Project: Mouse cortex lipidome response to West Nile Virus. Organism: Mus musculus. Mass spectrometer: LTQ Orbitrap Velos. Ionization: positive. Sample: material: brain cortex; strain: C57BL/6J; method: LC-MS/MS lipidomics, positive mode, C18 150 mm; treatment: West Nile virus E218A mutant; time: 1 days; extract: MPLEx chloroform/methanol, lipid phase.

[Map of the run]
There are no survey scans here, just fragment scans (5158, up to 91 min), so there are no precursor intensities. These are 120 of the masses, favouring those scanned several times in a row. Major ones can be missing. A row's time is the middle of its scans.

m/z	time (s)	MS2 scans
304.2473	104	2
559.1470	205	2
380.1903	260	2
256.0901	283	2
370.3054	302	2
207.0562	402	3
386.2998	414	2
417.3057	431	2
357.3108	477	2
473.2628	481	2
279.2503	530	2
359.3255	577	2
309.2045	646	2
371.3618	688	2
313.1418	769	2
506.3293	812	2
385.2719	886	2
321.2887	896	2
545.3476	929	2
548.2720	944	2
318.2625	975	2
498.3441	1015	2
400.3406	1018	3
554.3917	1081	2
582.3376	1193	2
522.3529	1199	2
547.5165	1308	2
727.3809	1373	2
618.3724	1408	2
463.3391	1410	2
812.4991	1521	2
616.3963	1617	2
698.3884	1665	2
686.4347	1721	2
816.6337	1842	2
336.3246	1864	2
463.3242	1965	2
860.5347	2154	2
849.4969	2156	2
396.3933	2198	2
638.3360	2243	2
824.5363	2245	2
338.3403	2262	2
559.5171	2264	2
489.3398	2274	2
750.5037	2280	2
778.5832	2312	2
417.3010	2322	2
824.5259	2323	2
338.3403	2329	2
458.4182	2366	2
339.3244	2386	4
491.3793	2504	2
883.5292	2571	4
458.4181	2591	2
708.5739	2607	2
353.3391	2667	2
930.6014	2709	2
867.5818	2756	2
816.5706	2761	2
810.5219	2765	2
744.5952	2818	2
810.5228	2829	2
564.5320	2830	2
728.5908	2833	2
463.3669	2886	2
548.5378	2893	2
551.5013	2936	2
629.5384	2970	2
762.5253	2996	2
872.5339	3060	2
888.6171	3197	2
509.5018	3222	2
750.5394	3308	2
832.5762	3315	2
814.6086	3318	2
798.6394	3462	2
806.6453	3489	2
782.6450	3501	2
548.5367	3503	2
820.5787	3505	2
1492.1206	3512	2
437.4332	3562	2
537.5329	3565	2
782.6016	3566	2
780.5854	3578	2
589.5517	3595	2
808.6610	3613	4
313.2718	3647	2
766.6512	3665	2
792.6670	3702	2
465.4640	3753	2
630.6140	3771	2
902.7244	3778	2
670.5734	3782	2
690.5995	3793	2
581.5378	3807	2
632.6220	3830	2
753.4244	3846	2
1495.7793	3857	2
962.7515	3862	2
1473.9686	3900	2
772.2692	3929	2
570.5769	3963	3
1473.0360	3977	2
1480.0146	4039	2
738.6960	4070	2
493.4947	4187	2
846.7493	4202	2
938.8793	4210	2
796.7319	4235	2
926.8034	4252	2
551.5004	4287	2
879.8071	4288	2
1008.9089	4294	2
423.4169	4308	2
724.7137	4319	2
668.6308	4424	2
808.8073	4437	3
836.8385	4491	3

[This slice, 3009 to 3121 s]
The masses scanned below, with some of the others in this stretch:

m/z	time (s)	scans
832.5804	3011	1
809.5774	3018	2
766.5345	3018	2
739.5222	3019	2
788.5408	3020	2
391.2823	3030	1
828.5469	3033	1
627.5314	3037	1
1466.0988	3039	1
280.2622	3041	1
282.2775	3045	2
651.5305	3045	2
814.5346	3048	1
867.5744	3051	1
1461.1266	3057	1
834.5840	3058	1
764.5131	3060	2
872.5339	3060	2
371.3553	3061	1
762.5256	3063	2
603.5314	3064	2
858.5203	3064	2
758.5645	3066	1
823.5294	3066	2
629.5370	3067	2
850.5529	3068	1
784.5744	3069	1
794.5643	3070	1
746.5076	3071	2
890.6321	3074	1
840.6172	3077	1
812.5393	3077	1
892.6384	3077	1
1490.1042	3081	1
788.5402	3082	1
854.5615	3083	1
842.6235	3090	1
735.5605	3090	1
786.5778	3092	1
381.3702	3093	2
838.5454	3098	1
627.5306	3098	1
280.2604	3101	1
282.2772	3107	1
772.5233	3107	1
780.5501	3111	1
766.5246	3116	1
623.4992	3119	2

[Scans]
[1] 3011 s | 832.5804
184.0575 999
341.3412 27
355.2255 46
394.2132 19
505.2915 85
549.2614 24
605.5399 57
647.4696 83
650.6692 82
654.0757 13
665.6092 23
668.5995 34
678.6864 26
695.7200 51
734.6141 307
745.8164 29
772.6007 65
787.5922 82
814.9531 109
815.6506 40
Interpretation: Ion formula probably C48H83NO8P+. This scan alone may not settle the call.

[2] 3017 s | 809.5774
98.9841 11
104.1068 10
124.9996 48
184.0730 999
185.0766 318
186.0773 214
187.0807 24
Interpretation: Likely the lipid PE 40:6 (C45H78NO8P, [M+NH4]+). This scan alone may not settle the call.
Peak formulas, by exact mass:
  184.0730 C5H15NO4P+
  124.9996 C2H6O4P+

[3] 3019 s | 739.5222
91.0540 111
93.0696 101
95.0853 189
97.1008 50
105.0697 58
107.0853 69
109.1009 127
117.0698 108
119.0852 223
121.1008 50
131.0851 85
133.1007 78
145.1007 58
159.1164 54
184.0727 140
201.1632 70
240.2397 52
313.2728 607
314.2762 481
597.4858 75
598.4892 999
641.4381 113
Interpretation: Small ions: 159.1164 C12H15+, 145.1007 C11H13+, 133.1007 C10H13+, 131.0851 C10H11+, 121.1008 C9H13+, 119.0852 C9H11+, 117.0698 C9H9+, 109.1009 C8H13+, 107.0853 C8H11+, 105.0697 C8H9+, 97.1008 C7H13+, 95.0853 C7H11+, 93.0696 C7H9+, 91.0540 C7H7+.

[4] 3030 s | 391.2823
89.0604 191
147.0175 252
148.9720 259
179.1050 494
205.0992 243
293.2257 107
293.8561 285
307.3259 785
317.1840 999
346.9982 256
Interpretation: Ion formula probably C24H39O4+.

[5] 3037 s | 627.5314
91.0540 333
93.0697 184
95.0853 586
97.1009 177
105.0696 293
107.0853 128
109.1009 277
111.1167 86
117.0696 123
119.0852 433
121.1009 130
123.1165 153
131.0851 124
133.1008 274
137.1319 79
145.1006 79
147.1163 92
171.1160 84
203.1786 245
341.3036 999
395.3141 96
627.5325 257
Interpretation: Ion formula probably C41H71O4+.
Peak formulas, by exact mass:
  627.5325 C41H71O4+ (precursor)
  395.3141 C24H43O4+
  341.3036 C21H41O3+
  203.1786 C15H23+
  171.1160 C13H15+
  147.1163 C11H15+
  145.1006 C11H13+
  137.1319 C10H17+
  133.1008 C10H13+
  131.0851 C10H11+
  123.1165 C9H15+
  121.1009 C9H13+
  119.0852 C9H11+
  117.0696 C9H9+
  111.1167 C8H15+
  109.1009 C8H13+
  107.0853 C8H11+
  105.0696 C8H9+
  97.1009 C7H13+
  95.0853 C7H11+
  93.0697 C7H9+
  91.0540 C7H7+

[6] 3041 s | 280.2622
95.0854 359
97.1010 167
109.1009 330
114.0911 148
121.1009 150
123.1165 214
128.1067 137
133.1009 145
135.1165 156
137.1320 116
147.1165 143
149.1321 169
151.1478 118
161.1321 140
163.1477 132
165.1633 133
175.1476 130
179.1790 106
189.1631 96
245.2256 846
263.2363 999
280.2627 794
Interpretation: Likely formula C18H33NO ([M+H]+, ion C18H34NO+). Likely class: Fatty Acyls.
Peak formulas, by exact mass:
  280.2627 C18H34NO+ (precursor)
  263.2363 C18H31O+ (loss of NH3)
  245.2256 C18H29+ (loss of H2O + NH3)
  179.1790 C13H23+ (loss of C5H11NO)
  165.1633 C12H21+ (loss of C6H13NO)
  163.1477 C12H19+ (loss of C6H15NO)
  151.1478 C11H19+ (loss of C7H15NO)
  149.1321 C11H17+ (loss of C7H17NO)
  147.1165 C11H15+
  137.1320 C10H17+ (loss of C8H17NO)
  135.1165 C10H15+ (loss of C8H19NO)
  133.1009 C10H13+
  128.1067 C7H14NO+ (loss of C11H20)
  123.1165 C9H15+ (loss of C9H19NO)
  121.1009 C9H13+ (loss of C9H21NO)
  114.0911 C6H12NO+ (loss of C12H22)
  109.1009 C8H13+ (loss of C10H21NO)
  97.1010 C7H13+ (loss of C11H21NO)
  95.0854 C7H11+ (loss of C11H23NO)

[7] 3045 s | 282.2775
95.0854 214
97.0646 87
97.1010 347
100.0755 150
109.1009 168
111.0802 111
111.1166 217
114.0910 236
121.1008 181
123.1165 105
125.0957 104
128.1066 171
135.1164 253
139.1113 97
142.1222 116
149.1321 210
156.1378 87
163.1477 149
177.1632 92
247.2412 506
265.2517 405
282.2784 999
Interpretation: A weak lead: FA 18:1 amide, C18H35NO, [M+H]+.
Peak formulas, by exact mass:
  282.2784 C18H36NO+ (precursor)
  265.2517 C18H33O+ (loss of NH3)
  247.2412 C18H31+ (loss of H2O + NH3)
  156.1378 C9H18NO+ (loss of C9H18)
  149.1321 C11H17+
  142.1222 C8H16NO+ (loss of C10H20)
  139.1113 C9H15O+ (loss of C9H21N)
  135.1164 C10H15+
  128.1066 C7H14NO+ (loss of C11H22)
  125.0957 C8H13O+ (loss of C10H23N)
  123.1165 C9H15+ (loss of C9H21NO)
  121.1008 C9H13+
  114.0910 C6H12NO+ (loss of C12H24)
  111.1166 C8H15+ (loss of C10H21NO)
  111.0802 C7H11O+ (loss of C11H25N)
  109.1009 C8H13+ (loss of C10H23NO)
  100.0755 C5H10NO+ (loss of C13H26)
  97.1010 C7H13+ (loss of C11H23NO)
  97.0646 C6H9O+ (loss of C12H27N)
  95.0854 C7H11+ (loss of C11H25NO)

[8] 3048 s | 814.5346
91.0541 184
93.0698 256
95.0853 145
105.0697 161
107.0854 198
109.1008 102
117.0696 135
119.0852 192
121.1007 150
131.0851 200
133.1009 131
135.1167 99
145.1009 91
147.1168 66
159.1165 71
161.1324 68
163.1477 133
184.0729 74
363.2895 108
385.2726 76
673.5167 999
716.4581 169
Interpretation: Composition C47H77NO8P+; not identified further. Likely class: Glycerophospholipids.
Peak formulas, by exact mass:
  716.4581 C45H65O5P+•
  673.5167 C45H69O4+ (loss of C2H8NO4P)
  385.2726 C25H37O3+
  363.2895 C23H39O3+
  184.0729 C5H15NO4P+
  163.1477 C12H19+
  161.1324 C12H17+
  159.1165 C12H15+
  147.1168 C11H15+
  145.1009 C11H13+
  135.1167 C10H15+
  133.1009 C10H13+
  131.0851 C10H11+
  121.1007 C9H13+
  119.0852 C9H11+
  117.0696 C9H9+
  109.1008 C8H13+
  107.0854 C8H11+
  105.0697 C8H9+
  95.0853 C7H11+
  93.0698 C7H9+
  91.0541 C7H7+

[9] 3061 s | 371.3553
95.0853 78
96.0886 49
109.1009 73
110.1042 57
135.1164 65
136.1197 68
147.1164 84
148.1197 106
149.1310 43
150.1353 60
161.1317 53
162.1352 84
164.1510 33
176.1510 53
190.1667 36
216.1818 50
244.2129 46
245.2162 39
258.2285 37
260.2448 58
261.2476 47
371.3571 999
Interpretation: Small ions: 161.1317 C12H17+, 147.1164 C11H15+, 135.1164 C10H15+, 109.1009 C8H13+, 95.0853 C7H11+.

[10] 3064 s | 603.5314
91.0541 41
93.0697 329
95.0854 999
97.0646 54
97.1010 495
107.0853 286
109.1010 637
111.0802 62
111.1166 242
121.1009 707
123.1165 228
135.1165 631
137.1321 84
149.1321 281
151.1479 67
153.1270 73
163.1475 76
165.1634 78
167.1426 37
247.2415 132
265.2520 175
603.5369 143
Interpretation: Composition C39H71O4+; not identified further. Likely class: Glycerolipids.
Peak formulas, by exact mass:
  603.5369 C39H71O4+ (precursor)
  265.2520 C18H33O+
  247.2415 C18H31+
  165.1634 C12H21+
  163.1475 C12H19+
  153.1270 C10H17O+
  151.1479 C11H19+
  149.1321 C11H17+
  137.1321 C10H17+
  135.1165 C10H15+
  123.1165 C9H15+
  121.1009 C9H13+
  111.1166 C8H15+
  111.0802 C7H11O+
  109.1010 C8H13+
  107.0853 C8H11+
  97.1010 C7H13+
  97.0646 C6H9O+
  95.0854 C7H11+
  93.0697 C7H9+
  91.0541 C7H7+

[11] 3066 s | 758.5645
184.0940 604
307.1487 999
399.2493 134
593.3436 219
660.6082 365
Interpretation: Ion formula probably C42H81NO8P+. This scan alone may not settle the call.

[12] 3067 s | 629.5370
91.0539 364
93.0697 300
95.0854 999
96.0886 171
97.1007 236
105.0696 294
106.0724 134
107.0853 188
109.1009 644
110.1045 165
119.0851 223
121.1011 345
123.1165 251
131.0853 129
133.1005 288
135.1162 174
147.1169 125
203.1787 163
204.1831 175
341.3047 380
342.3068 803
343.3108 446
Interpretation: Small ions: 147.1169 C11H15+, 135.1162 C10H15+, 133.1005 C10H13+, 131.0853 C10H11+, 123.1165 C9H15+, 121.1011 C9H13+, 119.0851 C9H11+, 109.1009 C8H13+, 107.0853 C8H11+, 105.0696 C8H9+, 97.1007 C7H13+, 95.0854 C7H11+, 93.0697 C7H9+, 91.0539 C7H7+.

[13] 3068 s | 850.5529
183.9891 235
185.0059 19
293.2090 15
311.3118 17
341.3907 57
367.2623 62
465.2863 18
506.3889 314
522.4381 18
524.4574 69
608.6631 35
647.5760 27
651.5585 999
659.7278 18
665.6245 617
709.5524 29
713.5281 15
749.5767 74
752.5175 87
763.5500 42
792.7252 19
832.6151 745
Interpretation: Ion formula probably C45H82NNaO10P+. This ion alone may not settle the call.
Peak formulas, by exact mass:
  367.2623 C25H35O2+

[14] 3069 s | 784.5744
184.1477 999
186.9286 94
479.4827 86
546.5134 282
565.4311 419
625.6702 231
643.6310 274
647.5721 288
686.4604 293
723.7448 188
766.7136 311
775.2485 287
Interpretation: Ion formula probably C44H81NO8P+. The selected precursor is its M+2 isotope peak.

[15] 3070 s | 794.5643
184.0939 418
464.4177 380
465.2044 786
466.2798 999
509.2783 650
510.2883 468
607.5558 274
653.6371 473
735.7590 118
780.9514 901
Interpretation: Ion formula probably C45H81NO8P+.

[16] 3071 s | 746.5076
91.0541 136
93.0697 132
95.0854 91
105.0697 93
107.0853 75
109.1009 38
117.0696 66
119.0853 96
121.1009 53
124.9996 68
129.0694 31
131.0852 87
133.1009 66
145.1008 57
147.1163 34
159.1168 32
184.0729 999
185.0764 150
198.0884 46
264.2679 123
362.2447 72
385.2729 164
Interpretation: Ion formula probably C43H73NO7P+. Likely class: Glycerophospholipids. This scan alone may not settle the call.
Peak formulas, by exact mass:
  385.2729 C25H37O3+
  362.2447 C18H37NO4P+
  264.2679 C18H34N+
  198.0884 C6H17NO4P+
  184.0729 C5H15NO4P+
  145.1008 C11H13+
  133.1009 C10H13+
  131.0852 C10H11+
  124.9996 C2H6O4P+
  121.1009 C9H13+
  119.0853 C9H11+
  117.0696 C9H9+
  107.0853 C8H11+
  105.0697 C8H9+
  95.0854 C7H11+
  93.0697 C7H9+
  91.0541 C7H7+

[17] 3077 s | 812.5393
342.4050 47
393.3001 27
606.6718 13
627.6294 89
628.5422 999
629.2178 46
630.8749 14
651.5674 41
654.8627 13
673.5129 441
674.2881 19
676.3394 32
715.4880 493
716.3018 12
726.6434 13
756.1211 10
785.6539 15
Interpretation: Likely the lipid PS 38:4 (C44H78NO10P, [M+H]+).
Peak formulas, by exact mass:
  715.4880 C39H72O9P+ (loss of C5H7NO)
  673.5129 C38H74O7P+ (loss of C6H5NO3)
  628.5422 C37H75NO4P+ (loss of C7H4O6)

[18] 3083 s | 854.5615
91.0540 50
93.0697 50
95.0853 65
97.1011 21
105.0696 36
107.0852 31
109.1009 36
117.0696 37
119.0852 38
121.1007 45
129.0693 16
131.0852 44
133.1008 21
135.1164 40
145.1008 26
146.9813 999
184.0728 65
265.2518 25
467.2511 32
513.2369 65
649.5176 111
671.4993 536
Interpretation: Likely formula C48H82NO8P ([M+Na]+, ion C48H82NNaO8P+). Likely class: Glycerophospholipids.
Peak formulas, by exact mass:
  513.2369 C27H39NaO6P+
  146.9813 C2H5NaO4P+
  131.0852 C10H11+
  121.1007 C9H13+
  95.0853 C7H11+
  93.0697 C7H9+
  91.0540 C7H7+

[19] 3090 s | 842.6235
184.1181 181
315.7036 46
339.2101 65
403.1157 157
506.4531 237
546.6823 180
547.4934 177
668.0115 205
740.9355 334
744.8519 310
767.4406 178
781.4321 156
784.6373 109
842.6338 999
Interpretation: Ion formula probably C47H89NO9P+. This scan alone may not settle the call.

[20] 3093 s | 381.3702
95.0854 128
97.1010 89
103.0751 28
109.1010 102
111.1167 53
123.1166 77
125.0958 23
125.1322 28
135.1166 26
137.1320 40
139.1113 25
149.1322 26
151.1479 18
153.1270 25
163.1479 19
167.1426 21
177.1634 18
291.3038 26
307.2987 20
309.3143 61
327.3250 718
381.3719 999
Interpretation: Composition C25H49O2+; not identified further. Likely class: Fatty Acyls.
Ranked candidates for C25H50O3 [M+H-H2O]+:
  2-hydroxybutyl henicosanoate, CCCCCCCCCCCCCCCCCCCCC(=O)OCC(O)CC: 0.09
  not listed: 0.91
Peak formulas, by exact mass:
  381.3719 C25H49O2+ (precursor)
  327.3250 C21H43O2+ (loss of C4H6)
  309.3143 C21H41O+ (loss of C4H8O)
  137.1320 C10H17+
  123.1166 C9H15+
  111.1167 C8H15+
  109.1010 C8H13+
  97.1010 C7H13+
  95.0854 C7H11+

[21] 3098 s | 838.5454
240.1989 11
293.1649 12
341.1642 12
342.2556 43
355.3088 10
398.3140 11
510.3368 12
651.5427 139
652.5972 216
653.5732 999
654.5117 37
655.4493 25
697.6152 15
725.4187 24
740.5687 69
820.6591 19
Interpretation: A weak lead: PS 40:6, C46H78NO10P, [M+H]+. The selected precursor is its M+2 isotope peak.

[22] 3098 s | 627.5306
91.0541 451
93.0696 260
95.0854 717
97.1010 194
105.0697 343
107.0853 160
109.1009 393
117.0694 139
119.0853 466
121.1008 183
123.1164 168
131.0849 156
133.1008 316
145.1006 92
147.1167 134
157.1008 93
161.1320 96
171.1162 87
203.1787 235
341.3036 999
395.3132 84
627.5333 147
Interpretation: Ion formula probably C41H71O4+.
Peak formulas, by exact mass:
  627.5333 C41H71O4+ (precursor)
  395.3132 C24H43O4+
  341.3036 C21H41O3+
  203.1787 C15H23+
  171.1162 C13H15+
  161.1320 C12H17+
  157.1008 C12H13+
  147.1167 C11H15+
  145.1006 C11H13+
  133.1008 C10H13+
  131.0849 C10H11+
  123.1164 C9H15+
  121.1008 C9H13+
  119.0853 C9H11+
  117.0694 C9H9+
  109.1009 C8H13+
  107.0853 C8H11+
  105.0697 C8H9+
  97.1010 C7H13+
  95.0854 C7H11+
  93.0696 C7H9+
  91.0541 C7H7+

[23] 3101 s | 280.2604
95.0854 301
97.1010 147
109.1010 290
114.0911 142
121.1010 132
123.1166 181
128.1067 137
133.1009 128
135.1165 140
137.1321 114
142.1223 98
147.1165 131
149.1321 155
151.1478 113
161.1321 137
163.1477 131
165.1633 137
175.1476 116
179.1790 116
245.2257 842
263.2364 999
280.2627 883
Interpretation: Likely formula C18H33NO ([M+H]+, ion C18H34NO+). Likely class: Fatty Acyls.
Peak formulas, by exact mass:
  280.2627 C18H34NO+ (precursor)
  263.2364 C18H31O+ (loss of NH3)
  245.2257 C18H29+ (loss of H2O + NH3)
  179.1790 C13H23+ (loss of C5H11NO)
  165.1633 C12H21+ (loss of C6H13NO)
  163.1477 C12H19+ (loss of C6H15NO)
  151.1478 C11H19+ (loss of C7H15NO)
  149.1321 C11H17+ (loss of C7H17NO)
  147.1165 C11H15+
  142.1223 C8H16NO+ (loss of C10H18)
  137.1321 C10H17+ (loss of C8H17NO)
  135.1165 C10H15+ (loss of C8H19NO)
  133.1009 C10H13+
  128.1067 C7H14NO+ (loss of C11H20)
  123.1166 C9H15+ (loss of C9H19NO)
  121.1010 C9H13+ (loss of C9H21NO)
  114.0911 C6H12NO+ (loss of C12H22)
  109.1010 C8H13+ (loss of C10H21NO)
  97.1010 C7H13+ (loss of C11H21NO)
  95.0854 C7H11+ (loss of C11H23NO)

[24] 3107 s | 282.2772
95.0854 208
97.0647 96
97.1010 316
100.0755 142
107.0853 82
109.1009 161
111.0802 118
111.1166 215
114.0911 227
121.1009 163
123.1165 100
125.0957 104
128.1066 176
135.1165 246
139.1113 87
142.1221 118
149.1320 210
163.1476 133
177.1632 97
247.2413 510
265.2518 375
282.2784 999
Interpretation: A weak lead: FA 18:1 amide, C18H35NO, [M+H]+.
Peak formulas, by exact mass:
  282.2784 C18H36NO+ (precursor)
  265.2518 C18H33O+ (loss of NH3)
  247.2413 C18H31+ (loss of H2O + NH3)
  149.1320 C11H17+
  142.1221 C8H16NO+ (loss of C10H20)
  139.1113 C9H15O+ (loss of C9H21N)
  135.1165 C10H15+
  128.1066 C7H14NO+ (loss of C11H22)
  125.0957 C8H13O+ (loss of C10H23N)
  123.1165 C9H15+ (loss of C9H21NO)
  121.1009 C9H13+
  114.0911 C6H12NO+ (loss of C12H24)
  111.1166 C8H15+ (loss of C10H21NO)
  111.0802 C7H11O+ (loss of C11H25N)
  109.1009 C8H13+ (loss of C10H23NO)
  107.0853 C8H11+
  100.0755 C5H10NO+ (loss of C13H26)
  97.1010 C7H13+ (loss of C11H23NO)
  97.0647 C6H9O+ (loss of C12H27N)
  95.0854 C7H11+ (loss of C11H25NO)

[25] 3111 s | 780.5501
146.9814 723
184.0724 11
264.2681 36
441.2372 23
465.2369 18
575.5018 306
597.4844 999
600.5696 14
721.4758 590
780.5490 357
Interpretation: Likely formula C42H80NO8P ([M+Na]+, ion C42H80NNaO8P+). Likely class: Glycerophospholipids.
Peak formulas, by exact mass:
  780.5490 C42H80NNaO8P+ (precursor)
  721.4758 C39H71NaO8P+ (loss of C3H9N)
  146.9814 C2H5NaO4P+

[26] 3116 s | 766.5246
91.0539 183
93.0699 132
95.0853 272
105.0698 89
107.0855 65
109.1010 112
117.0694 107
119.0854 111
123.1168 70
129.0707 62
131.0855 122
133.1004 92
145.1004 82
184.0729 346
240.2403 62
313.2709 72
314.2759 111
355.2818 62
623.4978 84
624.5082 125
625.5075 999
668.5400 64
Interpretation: Ion formula probably C43H75NO8P+. The selected precursor is its M+2 isotope peak.

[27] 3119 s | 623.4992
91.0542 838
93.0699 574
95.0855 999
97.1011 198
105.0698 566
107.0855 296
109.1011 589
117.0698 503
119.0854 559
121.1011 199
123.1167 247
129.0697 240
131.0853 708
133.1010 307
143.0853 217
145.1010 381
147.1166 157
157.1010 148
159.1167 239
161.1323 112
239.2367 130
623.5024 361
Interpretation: Composition C41H67O4+; not identified further. Likely class: Glycerolipids.
Peak formulas, by exact mass:
  623.5024 C41H67O4+ (precursor)
  239.2367 C16H31O+
  161.1323 C12H17+
  159.1167 C12H15+
  157.1010 C12H13+
  147.1166 C11H15+
  145.1010 C11H13+
  143.0853 C11H11+
  133.1010 C10H13+
  131.0853 C10H11+
  129.0697 C10H9+
  123.1167 C9H15+
  121.1011 C9H13+
  119.0854 C9H11+
  117.0698 C9H9+
  109.1011 C8H13+
  107.0855 C8H11+
  105.0698 C8H9+
  97.1011 C7H13+
  95.0855 C7H11+
  93.0699 C7H9+
  91.0542 C7H7+

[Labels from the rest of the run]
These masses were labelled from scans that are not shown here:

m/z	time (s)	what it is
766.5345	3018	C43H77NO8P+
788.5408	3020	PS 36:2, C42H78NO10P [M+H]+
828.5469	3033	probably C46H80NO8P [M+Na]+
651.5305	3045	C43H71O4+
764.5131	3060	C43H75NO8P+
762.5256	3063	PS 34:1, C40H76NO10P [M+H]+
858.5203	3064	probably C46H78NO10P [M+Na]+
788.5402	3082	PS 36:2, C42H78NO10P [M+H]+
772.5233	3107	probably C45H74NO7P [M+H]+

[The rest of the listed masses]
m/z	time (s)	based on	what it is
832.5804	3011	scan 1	tentatively C48H83NO8P+
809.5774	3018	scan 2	likely PE 40:6, C45H78NO8P [M+NH4]+
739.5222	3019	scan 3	unknown
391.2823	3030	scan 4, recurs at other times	tentatively C24H39O4+ (perhaps background, or a peak's tail)
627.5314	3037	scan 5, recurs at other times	tentatively C41H71O4+ (perhaps background, or a peak's tail)
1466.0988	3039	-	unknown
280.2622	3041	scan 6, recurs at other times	probably C18H33NO [M+H]+ (perhaps background, or a peak's tail)
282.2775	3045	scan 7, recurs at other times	tentatively FA 18:1 amide, C18H35NO [M+H]+, usually a lab contaminant (perhaps background, or a peak's tail)
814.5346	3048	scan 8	C47H77NO8P+
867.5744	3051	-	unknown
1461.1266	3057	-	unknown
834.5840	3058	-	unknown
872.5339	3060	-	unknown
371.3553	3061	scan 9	unknown
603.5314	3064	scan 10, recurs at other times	C39H71O4+ (perhaps background, or a peak's tail)
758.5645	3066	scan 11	tentatively C42H81NO8P+
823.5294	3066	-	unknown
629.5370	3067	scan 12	unknown
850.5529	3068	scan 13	tentatively C45H82NNaO10P+
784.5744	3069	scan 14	perhaps an isotope peak of C44H81NO8P+
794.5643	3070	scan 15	tentatively C45H81NO8P+
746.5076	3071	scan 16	tentatively C43H73NO7P+
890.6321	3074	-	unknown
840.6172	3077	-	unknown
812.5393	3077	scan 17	likely PS 38:4, C44H78NO10P [M+H]+
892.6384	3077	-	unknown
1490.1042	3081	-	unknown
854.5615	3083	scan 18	probably C48H82NO8P [M+Na]+
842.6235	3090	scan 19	tentatively C47H89NO9P+
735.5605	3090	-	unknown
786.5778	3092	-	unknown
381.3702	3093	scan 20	C25H49O2+
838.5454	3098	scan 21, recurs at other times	perhaps an isotope peak of C46H79NO10P+ (perhaps background, or a peak's tail)
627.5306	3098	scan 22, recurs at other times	tentatively C41H71O4+ (perhaps background, or a peak's tail)
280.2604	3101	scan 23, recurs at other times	probably C18H33NO [M+H]+ (perhaps background, or a peak's tail)
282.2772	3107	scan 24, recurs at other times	tentatively FA 18:1 amide, C18H35NO [M+H]+, usually a lab contaminant (perhaps background, or a peak's tail)
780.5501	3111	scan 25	probably C42H80NO8P [M+Na]+
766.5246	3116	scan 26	perhaps an isotope peak of C43H75NO8P+
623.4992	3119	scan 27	C41H67O4+